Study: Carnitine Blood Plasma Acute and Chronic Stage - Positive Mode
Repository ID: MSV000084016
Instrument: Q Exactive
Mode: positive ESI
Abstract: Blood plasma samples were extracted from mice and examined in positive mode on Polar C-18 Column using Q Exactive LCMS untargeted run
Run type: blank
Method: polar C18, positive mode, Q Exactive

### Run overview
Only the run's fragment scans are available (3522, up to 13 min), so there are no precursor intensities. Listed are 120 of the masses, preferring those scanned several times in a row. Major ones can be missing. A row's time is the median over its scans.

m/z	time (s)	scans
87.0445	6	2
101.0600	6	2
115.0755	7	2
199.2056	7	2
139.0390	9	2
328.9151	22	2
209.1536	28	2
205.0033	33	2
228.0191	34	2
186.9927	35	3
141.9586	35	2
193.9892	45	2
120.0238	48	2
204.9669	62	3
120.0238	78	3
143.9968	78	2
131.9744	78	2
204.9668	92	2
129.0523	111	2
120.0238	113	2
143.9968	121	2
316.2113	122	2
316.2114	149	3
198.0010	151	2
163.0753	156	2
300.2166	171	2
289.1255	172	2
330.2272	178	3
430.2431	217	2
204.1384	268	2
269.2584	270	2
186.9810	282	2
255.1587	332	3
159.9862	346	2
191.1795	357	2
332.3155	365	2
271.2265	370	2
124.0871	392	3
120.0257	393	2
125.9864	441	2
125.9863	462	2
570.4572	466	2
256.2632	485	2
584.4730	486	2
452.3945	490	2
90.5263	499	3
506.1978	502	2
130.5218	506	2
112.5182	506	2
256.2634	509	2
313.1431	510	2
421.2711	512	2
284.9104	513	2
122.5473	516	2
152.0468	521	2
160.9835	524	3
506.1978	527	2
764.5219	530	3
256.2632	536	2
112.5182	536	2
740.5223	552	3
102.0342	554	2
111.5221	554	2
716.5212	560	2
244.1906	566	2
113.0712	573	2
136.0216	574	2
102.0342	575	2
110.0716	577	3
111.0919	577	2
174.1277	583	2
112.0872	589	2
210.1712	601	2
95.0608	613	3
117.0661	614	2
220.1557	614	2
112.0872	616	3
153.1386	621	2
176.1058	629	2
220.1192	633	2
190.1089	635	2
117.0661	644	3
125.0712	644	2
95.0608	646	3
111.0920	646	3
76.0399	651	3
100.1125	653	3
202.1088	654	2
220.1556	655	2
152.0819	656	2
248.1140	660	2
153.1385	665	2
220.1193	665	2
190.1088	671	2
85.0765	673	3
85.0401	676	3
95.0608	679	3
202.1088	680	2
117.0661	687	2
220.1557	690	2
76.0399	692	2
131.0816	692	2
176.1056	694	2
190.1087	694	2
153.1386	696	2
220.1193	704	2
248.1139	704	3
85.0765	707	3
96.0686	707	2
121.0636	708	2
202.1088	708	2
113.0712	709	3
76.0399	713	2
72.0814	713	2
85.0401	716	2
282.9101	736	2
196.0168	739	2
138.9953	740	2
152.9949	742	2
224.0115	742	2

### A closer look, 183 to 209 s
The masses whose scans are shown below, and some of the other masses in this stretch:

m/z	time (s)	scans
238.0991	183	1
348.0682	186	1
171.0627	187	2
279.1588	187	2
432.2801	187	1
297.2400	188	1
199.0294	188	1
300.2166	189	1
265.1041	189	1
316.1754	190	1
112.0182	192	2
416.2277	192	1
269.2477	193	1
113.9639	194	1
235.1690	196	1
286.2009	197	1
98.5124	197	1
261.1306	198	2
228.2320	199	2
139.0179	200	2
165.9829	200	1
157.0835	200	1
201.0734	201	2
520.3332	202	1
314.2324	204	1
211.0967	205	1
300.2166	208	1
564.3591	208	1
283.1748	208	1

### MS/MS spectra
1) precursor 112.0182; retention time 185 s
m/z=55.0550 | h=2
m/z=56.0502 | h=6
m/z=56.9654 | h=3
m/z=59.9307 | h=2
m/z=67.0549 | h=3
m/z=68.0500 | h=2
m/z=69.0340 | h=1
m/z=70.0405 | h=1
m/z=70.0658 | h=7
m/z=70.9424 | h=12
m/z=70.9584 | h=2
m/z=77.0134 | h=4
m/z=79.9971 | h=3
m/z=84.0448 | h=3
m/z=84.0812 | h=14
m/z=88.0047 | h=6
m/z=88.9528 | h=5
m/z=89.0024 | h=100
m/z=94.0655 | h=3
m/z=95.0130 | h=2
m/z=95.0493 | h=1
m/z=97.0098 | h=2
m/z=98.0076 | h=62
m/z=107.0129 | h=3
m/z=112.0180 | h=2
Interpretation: No formula scored well. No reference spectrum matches.

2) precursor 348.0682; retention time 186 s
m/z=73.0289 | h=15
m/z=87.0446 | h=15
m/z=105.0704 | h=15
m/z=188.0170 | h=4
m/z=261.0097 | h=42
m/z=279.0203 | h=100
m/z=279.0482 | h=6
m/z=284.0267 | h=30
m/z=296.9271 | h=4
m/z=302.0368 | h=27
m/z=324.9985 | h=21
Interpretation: Low-mass fragments fit 105.0704 C8H9+, 87.0446 C4H7O2+, 73.0289 C3H5O2+. No formula scored well. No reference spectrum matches.

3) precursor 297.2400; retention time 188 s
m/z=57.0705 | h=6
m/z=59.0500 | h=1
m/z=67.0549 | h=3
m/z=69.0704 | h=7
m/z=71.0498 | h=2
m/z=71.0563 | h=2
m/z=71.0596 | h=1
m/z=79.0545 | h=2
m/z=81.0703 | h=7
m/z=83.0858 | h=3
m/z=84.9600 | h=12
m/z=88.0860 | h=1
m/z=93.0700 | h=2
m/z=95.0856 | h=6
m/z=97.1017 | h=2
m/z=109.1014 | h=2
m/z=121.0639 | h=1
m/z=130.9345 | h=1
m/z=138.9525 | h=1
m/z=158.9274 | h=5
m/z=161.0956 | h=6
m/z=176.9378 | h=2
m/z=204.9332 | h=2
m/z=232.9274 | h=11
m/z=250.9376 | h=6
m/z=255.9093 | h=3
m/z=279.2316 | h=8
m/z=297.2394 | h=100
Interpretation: Likely inorganic or metal-containing ion. A better scan would help confirm this.

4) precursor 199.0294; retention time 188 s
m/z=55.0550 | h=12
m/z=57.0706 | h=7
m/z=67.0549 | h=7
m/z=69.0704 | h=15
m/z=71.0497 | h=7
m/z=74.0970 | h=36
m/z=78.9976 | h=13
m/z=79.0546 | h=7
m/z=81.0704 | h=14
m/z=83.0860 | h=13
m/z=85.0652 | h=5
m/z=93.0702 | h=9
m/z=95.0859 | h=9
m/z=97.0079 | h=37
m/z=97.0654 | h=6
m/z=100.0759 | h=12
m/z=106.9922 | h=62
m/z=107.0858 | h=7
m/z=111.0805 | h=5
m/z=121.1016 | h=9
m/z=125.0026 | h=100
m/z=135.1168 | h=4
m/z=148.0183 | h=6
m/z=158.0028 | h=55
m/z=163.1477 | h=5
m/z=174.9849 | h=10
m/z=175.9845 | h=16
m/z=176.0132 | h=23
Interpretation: Low-mass fragments fit 71.0497 C4H7O+, 67.0549 C5H7+, 57.0706 C4H9+, 55.0550 C4H7+. No formula scored well. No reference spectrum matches.

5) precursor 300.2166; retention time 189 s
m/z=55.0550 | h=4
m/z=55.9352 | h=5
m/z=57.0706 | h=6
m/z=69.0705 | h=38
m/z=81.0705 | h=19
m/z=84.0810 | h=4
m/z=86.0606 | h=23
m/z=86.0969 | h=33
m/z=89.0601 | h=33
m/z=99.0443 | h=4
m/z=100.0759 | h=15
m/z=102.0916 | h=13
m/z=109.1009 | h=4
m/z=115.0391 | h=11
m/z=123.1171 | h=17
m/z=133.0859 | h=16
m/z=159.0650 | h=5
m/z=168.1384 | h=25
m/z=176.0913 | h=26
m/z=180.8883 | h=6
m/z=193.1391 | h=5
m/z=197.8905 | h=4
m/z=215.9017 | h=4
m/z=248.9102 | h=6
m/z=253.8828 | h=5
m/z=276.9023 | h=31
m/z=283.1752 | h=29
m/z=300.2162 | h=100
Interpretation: Ion formula probably C16H30NO4+. A better scan would help confirm this.
Fragment ions: 300.2162 = precursor; 176.0913 = C7H14NO4+ (loss of C9H16); 168.1384 = C10H18NO+ (loss of C6H12O3); 159.0650 = C7H11O4+ (loss of C9H19N); 123.1171 = C9H15+ (loss of C7H15NO4); 115.0391 = C5H7O3+ (loss of C11H23NO); 109.1009 = C8H13+ (loss of C8H17NO4); 102.0916 = C5H12NO+ (loss of C11H18O3); 100.0759 = C5H10NO+; 99.0443 = C5H7O2+; 86.0969 = C5H12N+; 86.0606 = C4H8NO+; 84.0810 = C5H10N+; 81.0705 = C6H9+; 69.0705 = C5H9+; 57.0706 = C4H9+; 55.0550 = C4H7+
Candidates for C16H29NO4 [M+H]+, with the chance of each: CCN1C(C)(C)CC(OC(=O)CCC(=O)OC)CC1(C)C (0.25); CCN1C(C)(C)CC(OC(=O)CCCC(=O)O)CC1(C)C (in silico) (0.08); something else (0.67)

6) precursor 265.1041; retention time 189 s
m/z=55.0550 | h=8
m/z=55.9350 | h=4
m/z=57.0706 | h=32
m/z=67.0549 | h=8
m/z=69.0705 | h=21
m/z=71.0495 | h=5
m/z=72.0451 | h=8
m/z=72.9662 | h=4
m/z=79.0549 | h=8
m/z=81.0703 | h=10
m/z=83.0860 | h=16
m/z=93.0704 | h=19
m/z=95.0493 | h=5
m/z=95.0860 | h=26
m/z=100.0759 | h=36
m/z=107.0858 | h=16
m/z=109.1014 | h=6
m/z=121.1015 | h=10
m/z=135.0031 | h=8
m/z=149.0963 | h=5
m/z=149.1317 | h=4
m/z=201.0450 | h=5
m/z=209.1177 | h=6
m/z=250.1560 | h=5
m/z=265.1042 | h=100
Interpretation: Low-mass fragments fit 149.0963 C10H13O+, 121.1015 C9H13+, 109.1014 C8H13+, 107.0858 C8H11+, 100.0759 C5H10NO+, 95.0860 C7H11+, 95.0493 C6H7O+, 93.0704 C7H9+, 83.0860 C6H11+, 81.0703 C6H9+, 79.0549 C6H7+, 72.0451 C3H6NO+, 71.0495 C4H7O+, 69.0705 C5H9+, 67.0549 C5H7+, 57.0706 C4H9+, 55.0550 C4H7+. No formula scored well. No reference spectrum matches.

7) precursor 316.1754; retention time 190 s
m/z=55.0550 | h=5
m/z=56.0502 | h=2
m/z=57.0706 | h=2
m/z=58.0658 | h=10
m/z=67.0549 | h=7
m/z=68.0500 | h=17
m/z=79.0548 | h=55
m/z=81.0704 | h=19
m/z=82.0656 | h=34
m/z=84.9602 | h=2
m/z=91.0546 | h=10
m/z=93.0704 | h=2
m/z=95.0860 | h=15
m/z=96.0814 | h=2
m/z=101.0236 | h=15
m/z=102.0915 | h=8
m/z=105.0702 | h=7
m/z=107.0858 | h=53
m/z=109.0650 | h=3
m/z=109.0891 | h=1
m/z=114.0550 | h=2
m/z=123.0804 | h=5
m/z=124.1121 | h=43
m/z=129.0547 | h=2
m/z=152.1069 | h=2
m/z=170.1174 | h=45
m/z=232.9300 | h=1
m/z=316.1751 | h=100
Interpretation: Ion formula probably C15H26NO6+.
Fragment ions: 316.1751 = precursor; 170.1174 = C9H16NO2+ (loss of C6H10O4); 129.0547 = C6H9O3+ (loss of C9H17NO3); 124.1121 = C8H14N+ (loss of C7H12O6); 123.0804 = C8H11O+ (loss of C7H15NO5); 109.0650 = C7H9O+; 107.0858 = C8H11+; 105.0702 = C8H9+; 102.0915 = C5H12NO+; 101.0236 = C4H5O3+; 95.0860 = C7H11+; 91.0546 = C7H7+; 82.0656 = C5H8N+; 81.0704 = C6H9+; 79.0548 = C6H7+; 68.0500 = C4H6N+; 67.0549 = C5H7+; 58.0658 = C3H8N+; 55.0550 = C4H7+

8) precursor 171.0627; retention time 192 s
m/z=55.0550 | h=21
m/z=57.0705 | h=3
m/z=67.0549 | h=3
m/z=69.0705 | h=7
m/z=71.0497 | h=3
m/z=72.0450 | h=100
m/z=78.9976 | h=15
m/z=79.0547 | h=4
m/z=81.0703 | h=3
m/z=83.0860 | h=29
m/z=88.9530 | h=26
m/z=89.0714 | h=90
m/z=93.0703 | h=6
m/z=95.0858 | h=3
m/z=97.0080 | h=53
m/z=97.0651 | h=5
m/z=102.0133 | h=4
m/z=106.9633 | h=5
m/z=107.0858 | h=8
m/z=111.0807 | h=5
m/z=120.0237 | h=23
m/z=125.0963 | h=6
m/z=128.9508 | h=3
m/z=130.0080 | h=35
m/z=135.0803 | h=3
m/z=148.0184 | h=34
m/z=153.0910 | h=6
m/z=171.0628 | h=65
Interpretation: Ion formula probably C6H12NaO4+. The call may need more than this one scan. Some main peaks are unassigned, so the spectrum may be mixed.

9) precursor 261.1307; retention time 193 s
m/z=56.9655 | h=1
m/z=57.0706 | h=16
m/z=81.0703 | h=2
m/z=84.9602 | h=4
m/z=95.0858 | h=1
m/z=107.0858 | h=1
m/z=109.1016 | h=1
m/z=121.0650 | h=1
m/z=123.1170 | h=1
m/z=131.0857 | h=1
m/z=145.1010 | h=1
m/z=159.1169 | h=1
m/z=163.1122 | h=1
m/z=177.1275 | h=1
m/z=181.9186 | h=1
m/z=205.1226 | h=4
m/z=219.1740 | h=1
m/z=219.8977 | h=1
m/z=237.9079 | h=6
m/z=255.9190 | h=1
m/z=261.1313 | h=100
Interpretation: [M+Na]+ of C10H22O6, probably pentaethylene glycol, OCCOCCOCCOCCOCCO. Another ion of the same compound would help confirm this.
Fragment ions: 261.1313 = precursor; 131.0857 = C10H11+; 121.0650 = C8H9O+; 107.0858 = C8H11+; 81.0703 = C6H9+; 57.0706 = C4H9+

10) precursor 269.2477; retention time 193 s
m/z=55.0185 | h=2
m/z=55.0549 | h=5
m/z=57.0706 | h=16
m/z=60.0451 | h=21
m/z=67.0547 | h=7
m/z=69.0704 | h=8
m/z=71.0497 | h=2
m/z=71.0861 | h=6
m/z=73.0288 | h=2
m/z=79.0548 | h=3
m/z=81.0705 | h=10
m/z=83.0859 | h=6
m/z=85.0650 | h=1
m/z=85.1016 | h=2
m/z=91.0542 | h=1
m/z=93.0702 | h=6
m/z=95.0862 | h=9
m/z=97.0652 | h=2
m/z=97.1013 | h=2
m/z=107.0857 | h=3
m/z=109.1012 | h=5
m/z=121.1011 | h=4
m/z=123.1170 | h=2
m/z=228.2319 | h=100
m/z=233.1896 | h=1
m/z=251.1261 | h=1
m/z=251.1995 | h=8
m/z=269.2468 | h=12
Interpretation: The ion is C17H33O2+. Some main peaks are unassigned, so the spectrum may be mixed.

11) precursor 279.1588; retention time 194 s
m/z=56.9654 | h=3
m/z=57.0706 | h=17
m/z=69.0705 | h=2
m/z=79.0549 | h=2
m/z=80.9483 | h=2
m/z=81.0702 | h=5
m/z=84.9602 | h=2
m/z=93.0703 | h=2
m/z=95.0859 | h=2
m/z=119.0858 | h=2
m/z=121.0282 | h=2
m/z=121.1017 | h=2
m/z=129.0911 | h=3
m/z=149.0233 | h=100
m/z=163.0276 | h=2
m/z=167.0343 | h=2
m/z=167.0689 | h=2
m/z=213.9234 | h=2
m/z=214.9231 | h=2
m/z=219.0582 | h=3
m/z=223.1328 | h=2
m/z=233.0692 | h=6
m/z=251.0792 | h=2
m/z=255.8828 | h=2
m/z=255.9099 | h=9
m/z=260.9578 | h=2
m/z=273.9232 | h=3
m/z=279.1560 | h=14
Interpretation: C16H23O4+; most likely C16H22O4 as [M+H]+. No structure assigned.
Fragment ions: 149.0233 = C8H5O3+ (loss of C8H18O); 81.0702 = C6H9+ (loss of C10H14O4); 57.0706 = C4H9+
Candidates for C16H22O4 [M+H]+, with the chance of each: Dibutyl phthalate, CCCCOC(=O)c1ccccc1C(=O)OCCCC (0.35); O=C1CCC2(CC1)OOC1(O2)C2CC3CC(C2)CC1C3 (0.19); Diisobutyl phthalate, CC(C)COC(=O)c1ccccc1C(=O)OCC(C)C (0.16); Octyl hydrogen phthalate, CCCCCCCCOC(=O)c1ccccc1C(=O)O (0.04); Butyl isobutyl phthalate, CCCCOC(=O)c1ccccc1C(=O)OCC(C)C (0.04); something else (0.22)

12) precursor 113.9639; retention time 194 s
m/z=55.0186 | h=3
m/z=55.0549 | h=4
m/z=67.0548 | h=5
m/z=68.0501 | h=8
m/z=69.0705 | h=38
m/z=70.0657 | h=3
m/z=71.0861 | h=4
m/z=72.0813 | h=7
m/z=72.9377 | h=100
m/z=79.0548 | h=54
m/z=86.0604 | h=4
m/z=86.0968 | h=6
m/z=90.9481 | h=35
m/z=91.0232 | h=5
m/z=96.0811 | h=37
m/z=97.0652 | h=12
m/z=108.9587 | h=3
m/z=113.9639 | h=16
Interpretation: Probably not a sample metabolite as such: iron adduct ion, FeC2H4NO+.

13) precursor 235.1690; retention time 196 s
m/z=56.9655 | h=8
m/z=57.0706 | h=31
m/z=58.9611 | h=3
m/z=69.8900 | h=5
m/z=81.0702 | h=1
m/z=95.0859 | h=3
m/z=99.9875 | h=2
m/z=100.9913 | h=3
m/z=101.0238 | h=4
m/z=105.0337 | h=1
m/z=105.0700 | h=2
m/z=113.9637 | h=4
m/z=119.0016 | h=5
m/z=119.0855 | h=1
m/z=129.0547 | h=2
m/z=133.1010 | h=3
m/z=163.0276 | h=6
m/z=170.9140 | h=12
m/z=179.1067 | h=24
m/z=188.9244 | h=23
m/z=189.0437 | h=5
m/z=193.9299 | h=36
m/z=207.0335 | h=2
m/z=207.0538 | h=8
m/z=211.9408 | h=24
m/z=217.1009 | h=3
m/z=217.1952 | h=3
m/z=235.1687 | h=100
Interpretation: C15H23O2+; most likely C15H22O2 as [M+H]+. No structure assigned.

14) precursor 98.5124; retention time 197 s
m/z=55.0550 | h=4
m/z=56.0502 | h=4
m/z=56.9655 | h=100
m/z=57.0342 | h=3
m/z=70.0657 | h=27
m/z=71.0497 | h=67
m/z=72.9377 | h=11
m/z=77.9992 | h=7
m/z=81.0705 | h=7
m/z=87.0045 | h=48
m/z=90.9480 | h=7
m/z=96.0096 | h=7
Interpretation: No formula scored well. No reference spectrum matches.

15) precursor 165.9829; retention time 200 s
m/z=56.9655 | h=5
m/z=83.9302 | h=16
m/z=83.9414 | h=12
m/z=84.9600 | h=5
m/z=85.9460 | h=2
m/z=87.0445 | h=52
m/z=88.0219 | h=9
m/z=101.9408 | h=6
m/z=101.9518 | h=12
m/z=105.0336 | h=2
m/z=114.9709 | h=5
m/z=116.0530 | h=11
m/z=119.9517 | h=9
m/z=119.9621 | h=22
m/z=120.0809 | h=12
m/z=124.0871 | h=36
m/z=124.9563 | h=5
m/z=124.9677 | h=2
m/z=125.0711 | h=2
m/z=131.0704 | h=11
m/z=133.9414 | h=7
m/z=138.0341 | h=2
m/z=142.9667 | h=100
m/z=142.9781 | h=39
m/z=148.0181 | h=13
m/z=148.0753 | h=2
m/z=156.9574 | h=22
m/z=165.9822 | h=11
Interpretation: No formula scored well. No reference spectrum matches.

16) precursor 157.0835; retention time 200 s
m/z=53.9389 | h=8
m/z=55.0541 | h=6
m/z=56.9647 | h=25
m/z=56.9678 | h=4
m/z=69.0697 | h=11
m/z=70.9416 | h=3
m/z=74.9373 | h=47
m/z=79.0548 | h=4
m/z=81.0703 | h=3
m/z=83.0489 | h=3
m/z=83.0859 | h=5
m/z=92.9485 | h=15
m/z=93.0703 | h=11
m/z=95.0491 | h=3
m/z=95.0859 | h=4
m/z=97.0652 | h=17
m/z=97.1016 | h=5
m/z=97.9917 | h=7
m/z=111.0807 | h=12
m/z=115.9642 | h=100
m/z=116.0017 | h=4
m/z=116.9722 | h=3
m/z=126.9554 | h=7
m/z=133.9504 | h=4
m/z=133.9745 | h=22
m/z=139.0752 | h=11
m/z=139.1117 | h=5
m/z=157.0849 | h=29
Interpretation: The ion is C6H14NaO3+. Another ion of the same compound would help confirm this. Some main peaks are unassigned, so the spectrum may be mixed.

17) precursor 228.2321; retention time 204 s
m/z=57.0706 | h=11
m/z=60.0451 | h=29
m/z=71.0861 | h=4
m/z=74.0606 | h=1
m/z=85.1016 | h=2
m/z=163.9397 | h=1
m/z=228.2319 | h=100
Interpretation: C14H30NO+; most likely C14H29NO as [M+H]+. No structure assigned.
Fragment ions: 228.2319 = precursor; 85.1016 = C6H13+ (loss of C8H17NO); 71.0861 = C5H11+ (loss of C9H19NO); 60.0451 = C2H6NO+ (loss of C12H24); 57.0706 = C4H9+ (loss of C10H21NO)
Candidates for C14H29NO [M+H]+, with the chance of each: N-dodecylacetamide, CCCCCCCCCCCCNC(C)=O (0.48); something else (0.52)

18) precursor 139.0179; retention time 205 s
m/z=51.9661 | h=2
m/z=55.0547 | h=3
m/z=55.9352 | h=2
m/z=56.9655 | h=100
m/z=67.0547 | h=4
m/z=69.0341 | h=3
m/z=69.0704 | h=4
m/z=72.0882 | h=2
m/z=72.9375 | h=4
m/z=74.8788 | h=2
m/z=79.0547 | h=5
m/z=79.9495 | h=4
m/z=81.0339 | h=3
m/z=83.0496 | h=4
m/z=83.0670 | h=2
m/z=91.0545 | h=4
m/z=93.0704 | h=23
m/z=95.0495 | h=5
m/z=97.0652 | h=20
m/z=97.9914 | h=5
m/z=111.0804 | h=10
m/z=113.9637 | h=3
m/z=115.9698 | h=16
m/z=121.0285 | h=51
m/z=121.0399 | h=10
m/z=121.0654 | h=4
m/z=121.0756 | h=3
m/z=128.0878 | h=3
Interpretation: Probably not a sample metabolite as such: calcium adduct ion, CaC4H7N2O+. A better scan would help confirm this.

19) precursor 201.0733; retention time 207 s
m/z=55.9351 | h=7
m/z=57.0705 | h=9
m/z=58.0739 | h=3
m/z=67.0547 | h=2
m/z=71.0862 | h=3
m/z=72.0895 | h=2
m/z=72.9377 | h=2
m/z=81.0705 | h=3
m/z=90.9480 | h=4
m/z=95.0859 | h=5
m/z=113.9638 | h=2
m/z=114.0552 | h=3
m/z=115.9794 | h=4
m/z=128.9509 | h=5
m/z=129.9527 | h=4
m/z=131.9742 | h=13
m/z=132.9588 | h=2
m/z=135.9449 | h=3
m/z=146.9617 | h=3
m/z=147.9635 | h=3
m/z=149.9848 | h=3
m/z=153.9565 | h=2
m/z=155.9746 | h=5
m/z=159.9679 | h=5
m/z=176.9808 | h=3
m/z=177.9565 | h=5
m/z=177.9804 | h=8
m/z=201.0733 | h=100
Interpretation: Likely inorganic or metal-containing ion.

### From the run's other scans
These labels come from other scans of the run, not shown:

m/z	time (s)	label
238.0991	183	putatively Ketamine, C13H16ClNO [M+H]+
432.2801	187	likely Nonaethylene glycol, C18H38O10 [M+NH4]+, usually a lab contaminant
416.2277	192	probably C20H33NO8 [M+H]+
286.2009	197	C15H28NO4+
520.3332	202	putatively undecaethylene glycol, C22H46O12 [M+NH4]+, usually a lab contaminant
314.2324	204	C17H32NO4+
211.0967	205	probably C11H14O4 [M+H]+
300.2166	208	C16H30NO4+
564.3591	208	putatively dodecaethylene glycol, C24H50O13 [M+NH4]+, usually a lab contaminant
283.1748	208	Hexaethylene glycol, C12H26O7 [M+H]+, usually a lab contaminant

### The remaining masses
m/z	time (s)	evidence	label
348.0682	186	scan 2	unknown
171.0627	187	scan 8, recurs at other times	tentatively C6H12NaO4+ (the spectrum may be mixed) (perhaps background, or a peak's tail)
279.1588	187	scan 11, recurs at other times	probably C16H22O4 [M+H]+ (perhaps background, or a peak's tail)
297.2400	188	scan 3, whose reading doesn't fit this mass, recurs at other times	unknown (perhaps background, or a peak's tail)
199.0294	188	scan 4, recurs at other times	unknown (perhaps background, or a peak's tail)
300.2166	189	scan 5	tentatively C16H30NO4+
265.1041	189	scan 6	unknown
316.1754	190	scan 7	tentatively C15H26NO6+
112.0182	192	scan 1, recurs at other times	unknown (perhaps background, or a peak's tail)
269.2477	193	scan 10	probably C17H33O2+ (the spectrum may be mixed)
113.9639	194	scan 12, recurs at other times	probably an iron adduct ion (perhaps background, or a peak's tail)
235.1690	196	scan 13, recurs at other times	probably C15H22O2 [M+H]+ (perhaps background, or a peak's tail)
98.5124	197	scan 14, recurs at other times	unknown (perhaps background, or a peak's tail)
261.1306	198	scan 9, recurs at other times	likely pentaethylene glycol, C10H22O6 [M+Na]+, usually a lab contaminant (perhaps background, or a peak's tail)
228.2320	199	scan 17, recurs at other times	probably C14H29NO [M+H]+ (perhaps background, or a peak's tail)
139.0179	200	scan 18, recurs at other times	probably a calcium adduct ion (perhaps background, or a peak's tail)
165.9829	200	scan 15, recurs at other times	unknown (perhaps background, or a peak's tail)
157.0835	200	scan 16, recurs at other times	probably C6H14NaO3+ (the spectrum may be mixed) (perhaps background, or a peak's tail)
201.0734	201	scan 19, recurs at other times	probably an inorganic or metal-containing ion (perhaps background, or a peak's tail)